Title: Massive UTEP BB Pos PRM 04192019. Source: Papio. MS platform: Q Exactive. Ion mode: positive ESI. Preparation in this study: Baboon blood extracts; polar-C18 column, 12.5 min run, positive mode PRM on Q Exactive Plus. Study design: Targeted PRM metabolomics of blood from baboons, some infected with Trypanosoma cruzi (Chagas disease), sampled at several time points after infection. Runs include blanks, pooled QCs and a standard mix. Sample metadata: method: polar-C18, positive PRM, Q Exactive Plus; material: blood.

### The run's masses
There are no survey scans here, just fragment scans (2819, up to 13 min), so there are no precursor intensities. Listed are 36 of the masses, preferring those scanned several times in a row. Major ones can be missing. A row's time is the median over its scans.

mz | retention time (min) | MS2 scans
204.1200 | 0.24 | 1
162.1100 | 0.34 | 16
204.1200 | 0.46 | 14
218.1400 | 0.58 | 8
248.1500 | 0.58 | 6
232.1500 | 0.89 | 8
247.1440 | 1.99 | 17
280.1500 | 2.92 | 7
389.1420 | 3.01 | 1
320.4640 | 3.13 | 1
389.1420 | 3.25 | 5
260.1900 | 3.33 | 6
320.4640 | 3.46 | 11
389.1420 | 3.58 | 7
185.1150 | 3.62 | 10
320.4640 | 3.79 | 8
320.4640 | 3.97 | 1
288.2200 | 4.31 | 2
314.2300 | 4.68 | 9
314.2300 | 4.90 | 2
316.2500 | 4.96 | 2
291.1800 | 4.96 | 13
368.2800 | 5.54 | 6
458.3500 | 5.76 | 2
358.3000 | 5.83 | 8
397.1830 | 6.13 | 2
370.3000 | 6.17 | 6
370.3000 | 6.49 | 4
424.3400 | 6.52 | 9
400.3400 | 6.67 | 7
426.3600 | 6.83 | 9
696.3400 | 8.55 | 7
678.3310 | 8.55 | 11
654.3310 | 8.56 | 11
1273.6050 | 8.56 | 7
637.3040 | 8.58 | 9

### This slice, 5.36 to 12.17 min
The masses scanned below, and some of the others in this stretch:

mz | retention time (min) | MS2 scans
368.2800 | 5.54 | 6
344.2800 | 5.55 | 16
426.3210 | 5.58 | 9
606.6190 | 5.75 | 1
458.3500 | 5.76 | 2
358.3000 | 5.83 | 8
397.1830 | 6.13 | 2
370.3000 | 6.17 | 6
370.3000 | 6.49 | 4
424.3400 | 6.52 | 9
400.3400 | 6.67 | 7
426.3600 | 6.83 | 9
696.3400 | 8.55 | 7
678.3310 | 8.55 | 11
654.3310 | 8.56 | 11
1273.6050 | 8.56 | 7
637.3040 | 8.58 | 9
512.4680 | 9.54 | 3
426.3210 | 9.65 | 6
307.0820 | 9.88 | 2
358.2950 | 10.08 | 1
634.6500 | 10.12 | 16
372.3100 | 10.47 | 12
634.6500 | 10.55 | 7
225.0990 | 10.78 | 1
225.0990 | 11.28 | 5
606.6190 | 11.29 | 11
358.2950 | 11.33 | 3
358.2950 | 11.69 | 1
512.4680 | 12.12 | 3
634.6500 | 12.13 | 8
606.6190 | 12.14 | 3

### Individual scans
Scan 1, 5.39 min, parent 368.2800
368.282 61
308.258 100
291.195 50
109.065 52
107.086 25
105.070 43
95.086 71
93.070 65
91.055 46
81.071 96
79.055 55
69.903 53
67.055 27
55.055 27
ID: The ion is C21H38NO4+. Confidence 0.99.
Peak formulas, by exact mass:
55.055 C4H7+
67.055 C5H7+
79.055 C6H7+
81.071 C6H9+
91.055 C7H7+
93.070 C7H9+
95.086 C7H11+
105.070 C8H9+
107.086 C8H11+
109.065 C7H9O+
291.195 C18H27O3+
308.258 C19H34NO2+ (C2H4O2 lost)
368.282 C21H38NO4+ precursor

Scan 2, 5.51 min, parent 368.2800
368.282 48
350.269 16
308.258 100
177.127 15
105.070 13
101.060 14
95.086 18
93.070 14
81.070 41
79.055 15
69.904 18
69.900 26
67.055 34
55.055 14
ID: The ion is C21H38NO4+. Confidence 0.99.
Peak formulas, by exact mass:
55.055 C4H7+
67.055 C5H7+
79.055 C6H7+
81.070 C6H9+
93.070 C7H9+
95.086 C7H11+
101.060 C5H9O2+
105.070 C8H9+
177.127 C12H17O+
308.258 C19H34NO2+ (C2H4O2 lost)
350.269 C21H36NO3+ (H2O lost)
368.282 C21H38NO4+ precursor

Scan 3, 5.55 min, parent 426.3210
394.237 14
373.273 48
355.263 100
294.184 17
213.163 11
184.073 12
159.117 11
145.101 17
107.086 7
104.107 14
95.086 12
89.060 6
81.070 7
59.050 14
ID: The ion is C24H44NO5+. Confidence 1.00. Class: Steroids and steroid derivatives.
Peak formulas, by exact mass:
59.050 C3H7O+
81.070 C6H9+
95.086 C7H11+
107.086 C8H11+
145.101 C11H13+
159.117 C12H15+
213.163 C16H21+
355.263 C24H35O2+
373.273 C24H37O3+ (2 H2O + NH3 lost)

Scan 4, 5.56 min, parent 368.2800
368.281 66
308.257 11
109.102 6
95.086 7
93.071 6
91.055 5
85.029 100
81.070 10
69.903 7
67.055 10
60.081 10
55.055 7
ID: CAR 14:2, C21H37NO4, [M+H]+; acylcarnitine by its class-specific fragments. The chain is known only by its carbons and double bonds.
Peak formulas, by exact mass:
55.055 C4H7+
60.081 C3H10N+
67.055 C5H7+
81.070 C6H9+
85.029 C4H5O2+
91.055 C7H7+
93.071 C7H9+
95.086 C7H11+
109.102 C8H13+
308.257 C19H34NO2+ (C2H4O2 lost)
368.281 C21H38NO4+ precursor

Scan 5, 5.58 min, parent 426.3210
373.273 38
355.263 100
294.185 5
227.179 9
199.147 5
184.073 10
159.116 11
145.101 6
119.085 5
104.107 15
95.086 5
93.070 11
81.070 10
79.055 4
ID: The ion is C24H44NO5+. Confidence 1.00. Class: Steroids and steroid derivatives.
Peak formulas, by exact mass:
79.055 C6H7+
81.070 C6H9+
93.070 C7H9+
95.086 C7H11+
119.085 C9H11+
145.101 C11H13+
159.116 C12H15+
199.147 C15H19+
227.179 C17H23+
355.263 C24H35O2+
373.273 C24H37O3+ (2 H2O + NH3 lost)

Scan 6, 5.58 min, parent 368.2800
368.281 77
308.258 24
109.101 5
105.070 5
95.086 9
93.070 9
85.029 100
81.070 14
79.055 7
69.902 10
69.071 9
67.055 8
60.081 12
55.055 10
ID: The ion is C21H38NO4+. Confidence 1.00. Class: Fatty Acyls.
Peak formulas, by exact mass:
55.055 C4H7+
60.081 C3H10N+
67.055 C5H7+
69.071 C5H9+
79.055 C6H7+
81.070 C6H9+
85.029 C4H5O2+
93.070 C7H9+
95.086 C7H11+
105.070 C8H9+
109.101 C8H13+
308.258 C19H34NO2+ (C2H4O2 lost)
368.281 C21H38NO4+ precursor

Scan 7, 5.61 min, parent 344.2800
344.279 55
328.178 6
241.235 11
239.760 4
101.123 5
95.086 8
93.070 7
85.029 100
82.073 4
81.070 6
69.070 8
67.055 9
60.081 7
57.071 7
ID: The ion is C19H38NO4+. Confidence 1.00. Class: Fatty Acyls.
Peak formulas, by exact mass:
57.071 C4H9+
60.081 C3H10N+
67.055 C5H7+
69.070 C5H9+
81.070 C6H9+
85.029 C4H5O2+
93.070 C7H9+
95.086 C7H11+
344.279 C19H38NO4+ precursor

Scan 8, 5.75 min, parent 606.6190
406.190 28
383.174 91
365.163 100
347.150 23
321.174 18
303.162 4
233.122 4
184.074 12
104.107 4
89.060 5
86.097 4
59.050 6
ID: By mass alone: 89.060 C4H9O2+, 59.050 C3H7O+.

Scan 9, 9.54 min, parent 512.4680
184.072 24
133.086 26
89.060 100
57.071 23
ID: Tentative composition C31H62NO4+. This scan alone may not settle the call. Confidence 0.87.
Peak formulas, by exact mass:
57.071 C4H9+

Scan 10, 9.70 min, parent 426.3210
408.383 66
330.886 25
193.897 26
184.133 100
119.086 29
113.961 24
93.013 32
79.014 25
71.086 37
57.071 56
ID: Tentative composition C24H44NO5+. This scan alone may not settle the call. Confidence 0.73.
Peak formulas, by exact mass:
57.071 C4H9+
71.086 C5H11+
119.086 C9H11+
184.133 C10H18NO2+
Chance of each structure for C24H40O5 [M+NH4]+:
Muricholic acid, CC(CCC(=O)O)C1CCC2C3C(O)C(O)C4CC(O)CCC4(C)C3CCC12C 21%
none of these 79%

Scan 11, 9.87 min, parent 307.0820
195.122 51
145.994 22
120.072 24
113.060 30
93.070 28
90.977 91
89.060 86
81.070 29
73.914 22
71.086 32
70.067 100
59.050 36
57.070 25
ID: By mass alone: 93.070 C7H9+, 89.060 C4H9O2+, 81.070 C6H9+, 71.086 C5H11+, 59.050 C3H7O+, 57.070 C4H9+.

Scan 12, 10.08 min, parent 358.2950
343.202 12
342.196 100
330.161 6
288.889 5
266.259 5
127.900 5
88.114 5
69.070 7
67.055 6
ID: By mass alone: 69.070 C5H9+, 67.055 C5H7+.

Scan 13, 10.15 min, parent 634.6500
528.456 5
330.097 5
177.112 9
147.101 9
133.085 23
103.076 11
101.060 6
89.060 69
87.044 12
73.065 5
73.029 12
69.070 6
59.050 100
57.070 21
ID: By mass alone: 89.060 C4H9O2+, 87.044 C4H7O2+, 73.029 C3H5O2+, 69.070 C5H9+, 59.050 C3H7O+, 57.070 C4H9+.

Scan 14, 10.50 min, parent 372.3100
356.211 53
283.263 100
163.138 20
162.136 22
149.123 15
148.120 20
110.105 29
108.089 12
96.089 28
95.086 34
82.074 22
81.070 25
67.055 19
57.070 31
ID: Tentative composition C21H42NO4+. This scan alone may not settle the call.

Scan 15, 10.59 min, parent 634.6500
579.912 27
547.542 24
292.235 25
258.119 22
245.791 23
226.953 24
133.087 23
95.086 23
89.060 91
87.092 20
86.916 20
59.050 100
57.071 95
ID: Tentative composition C42H84NO2+. Confidence 0.74.
Peak formulas, by exact mass:
57.071 C4H9+
59.050 C3H7O+
95.086 C7H11+
547.542 C37H71O2+ (C5H13N lost)

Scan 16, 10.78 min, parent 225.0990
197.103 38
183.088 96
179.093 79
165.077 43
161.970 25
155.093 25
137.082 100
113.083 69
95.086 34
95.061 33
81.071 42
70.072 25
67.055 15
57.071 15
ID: Likely formula C9H12N4O3 ([M+H]+, ion C9H13N4O3+). This scan alone may not settle the call. Confidence 0.77.
Peak formulas, by exact mass:
57.071 C4H9+
67.055 C5H7+
81.071 C6H9+
95.061 C5H7N2+
95.086 C7H11+
113.083 C4H9N4+
137.082 C6H9N4+ (C3H4O3 lost)
155.093 C6H11N4O+ (C3H2O2 lost)
165.077 C7H9N4O+ (C2H4O2 lost)
179.093 C8H11N4O+ (CH2O2 lost)
183.088 C7H11N4O2+ (C2H2O lost)
197.103 C8H13N4O2+ (CO lost)

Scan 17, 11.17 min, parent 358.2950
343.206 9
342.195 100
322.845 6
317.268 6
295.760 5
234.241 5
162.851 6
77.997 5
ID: Tentative composition C20H40NO4+. This ion alone may not settle the call.

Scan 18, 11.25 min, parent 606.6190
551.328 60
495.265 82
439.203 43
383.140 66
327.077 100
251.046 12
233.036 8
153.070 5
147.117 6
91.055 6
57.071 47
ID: By mass alone: 91.055 C7H7+, 57.071 C4H9+.

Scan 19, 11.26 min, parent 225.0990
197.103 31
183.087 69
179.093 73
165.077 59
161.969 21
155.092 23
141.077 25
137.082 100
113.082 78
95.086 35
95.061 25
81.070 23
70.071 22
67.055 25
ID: Likely formula C9H12N4O3 ([M+H]+, ion C9H13N4O3+). Confidence 0.81.
Peak formulas, by exact mass:
67.055 C5H7+
81.070 C6H9+
95.061 C5H7N2+
95.086 C7H11+
113.082 C4H9N4+
137.082 C6H9N4+ (C3H4O3 lost)
141.077 C5H9N4O+ (C4H4O2 lost)
155.092 C6H11N4O+ (C3H2O2 lost)
165.077 C7H9N4O+ (C2H4O2 lost)
179.093 C8H11N4O+ (CH2O2 lost)
183.087 C7H11N4O2+ (C2H2O lost)
197.103 C8H13N4O2+ (CO lost)

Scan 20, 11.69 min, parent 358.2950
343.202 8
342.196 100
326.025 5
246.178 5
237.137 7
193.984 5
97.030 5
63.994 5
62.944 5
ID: Tentative composition C20H40NO4+. This ion alone may not settle the call.

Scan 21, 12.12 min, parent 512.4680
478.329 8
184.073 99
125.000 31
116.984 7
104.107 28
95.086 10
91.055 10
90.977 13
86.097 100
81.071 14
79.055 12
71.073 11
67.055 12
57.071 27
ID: By mass alone: 104.107 C5H14NO+, 95.086 C7H11+, 91.055 C7H7+, 86.097 C5H12N+, 81.071 C6H9+, 79.055 C6H7+, 67.055 C5H7+, 57.071 C4H9+.

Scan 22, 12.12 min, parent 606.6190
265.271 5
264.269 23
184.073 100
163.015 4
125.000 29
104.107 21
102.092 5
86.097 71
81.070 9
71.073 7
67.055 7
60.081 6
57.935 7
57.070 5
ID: By mass alone: 104.107 C5H14NO+, 86.097 C5H12N+, 81.070 C6H9+, 67.055 C5H7+, 60.081 C3H10N+.

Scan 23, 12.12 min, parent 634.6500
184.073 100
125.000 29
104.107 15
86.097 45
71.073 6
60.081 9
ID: Likely inorganic or metal-containing ion. This scan alone may not settle the call. Confidence 0.78.

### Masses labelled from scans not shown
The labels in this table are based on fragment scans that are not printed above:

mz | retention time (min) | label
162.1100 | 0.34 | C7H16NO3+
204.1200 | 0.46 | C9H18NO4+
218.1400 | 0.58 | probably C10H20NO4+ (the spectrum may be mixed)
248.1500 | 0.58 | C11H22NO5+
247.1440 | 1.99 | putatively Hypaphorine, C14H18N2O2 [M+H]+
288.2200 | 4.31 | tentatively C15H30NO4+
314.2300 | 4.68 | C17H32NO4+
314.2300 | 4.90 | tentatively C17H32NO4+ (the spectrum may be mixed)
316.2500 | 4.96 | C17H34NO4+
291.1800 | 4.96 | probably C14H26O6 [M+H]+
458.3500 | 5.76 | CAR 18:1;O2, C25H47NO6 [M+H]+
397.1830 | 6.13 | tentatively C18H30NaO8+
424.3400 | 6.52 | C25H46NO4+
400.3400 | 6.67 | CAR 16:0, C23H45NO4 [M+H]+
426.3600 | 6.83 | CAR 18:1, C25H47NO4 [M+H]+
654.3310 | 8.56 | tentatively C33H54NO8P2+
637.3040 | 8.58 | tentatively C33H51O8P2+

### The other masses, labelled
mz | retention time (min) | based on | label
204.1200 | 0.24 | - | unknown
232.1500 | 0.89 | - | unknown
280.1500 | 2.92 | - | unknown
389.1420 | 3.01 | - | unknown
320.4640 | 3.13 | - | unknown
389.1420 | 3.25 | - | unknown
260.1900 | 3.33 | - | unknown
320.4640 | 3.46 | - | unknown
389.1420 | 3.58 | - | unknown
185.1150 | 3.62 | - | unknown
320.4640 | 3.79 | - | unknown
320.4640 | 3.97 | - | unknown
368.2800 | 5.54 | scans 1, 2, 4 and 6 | CAR 14:2, C21H37NO4 [M+H]+
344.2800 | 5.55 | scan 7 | C19H38NO4+
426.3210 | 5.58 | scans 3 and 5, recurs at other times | C24H44NO5+ (perhaps background, or a peak's tail)
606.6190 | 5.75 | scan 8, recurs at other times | unknown (perhaps background, or a peak's tail)
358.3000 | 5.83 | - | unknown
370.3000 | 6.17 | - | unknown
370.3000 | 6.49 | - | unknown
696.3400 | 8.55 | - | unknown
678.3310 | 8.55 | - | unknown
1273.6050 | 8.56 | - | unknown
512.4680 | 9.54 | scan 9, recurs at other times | tentatively C31H62NO4+ (perhaps background, or a peak's tail)
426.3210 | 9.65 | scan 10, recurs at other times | tentatively C24H44NO5+ (perhaps background, or a peak's tail)
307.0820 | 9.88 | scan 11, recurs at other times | unknown (perhaps background, or a peak's tail)
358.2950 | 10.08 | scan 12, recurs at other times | unknown (perhaps background, or a peak's tail)
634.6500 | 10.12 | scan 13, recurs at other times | unknown (perhaps background, or a peak's tail)
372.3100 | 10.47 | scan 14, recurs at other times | tentatively C21H42NO4+ (perhaps background, or a peak's tail)
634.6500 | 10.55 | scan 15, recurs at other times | tentatively C42H84NO2+ (perhaps background, or a peak's tail)
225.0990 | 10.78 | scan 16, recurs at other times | probably C9H12N4O3 [M+H]+ (perhaps background, or a peak's tail)
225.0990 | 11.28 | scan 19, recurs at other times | probably C9H12N4O3 [M+H]+ (perhaps background, or a peak's tail)
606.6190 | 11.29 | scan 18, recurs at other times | unknown (perhaps background, or a peak's tail)
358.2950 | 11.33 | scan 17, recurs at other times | tentatively C20H40NO4+ (perhaps background, or a peak's tail)
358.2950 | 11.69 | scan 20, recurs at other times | tentatively C20H40NO4+ (perhaps background, or a peak's tail)
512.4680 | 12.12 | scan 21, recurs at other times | unknown (perhaps background, or a peak's tail)
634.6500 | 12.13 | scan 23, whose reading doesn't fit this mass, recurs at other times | unknown (perhaps background, or a peak's tail)
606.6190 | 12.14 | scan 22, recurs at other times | unknown (perhaps background, or a peak's tail)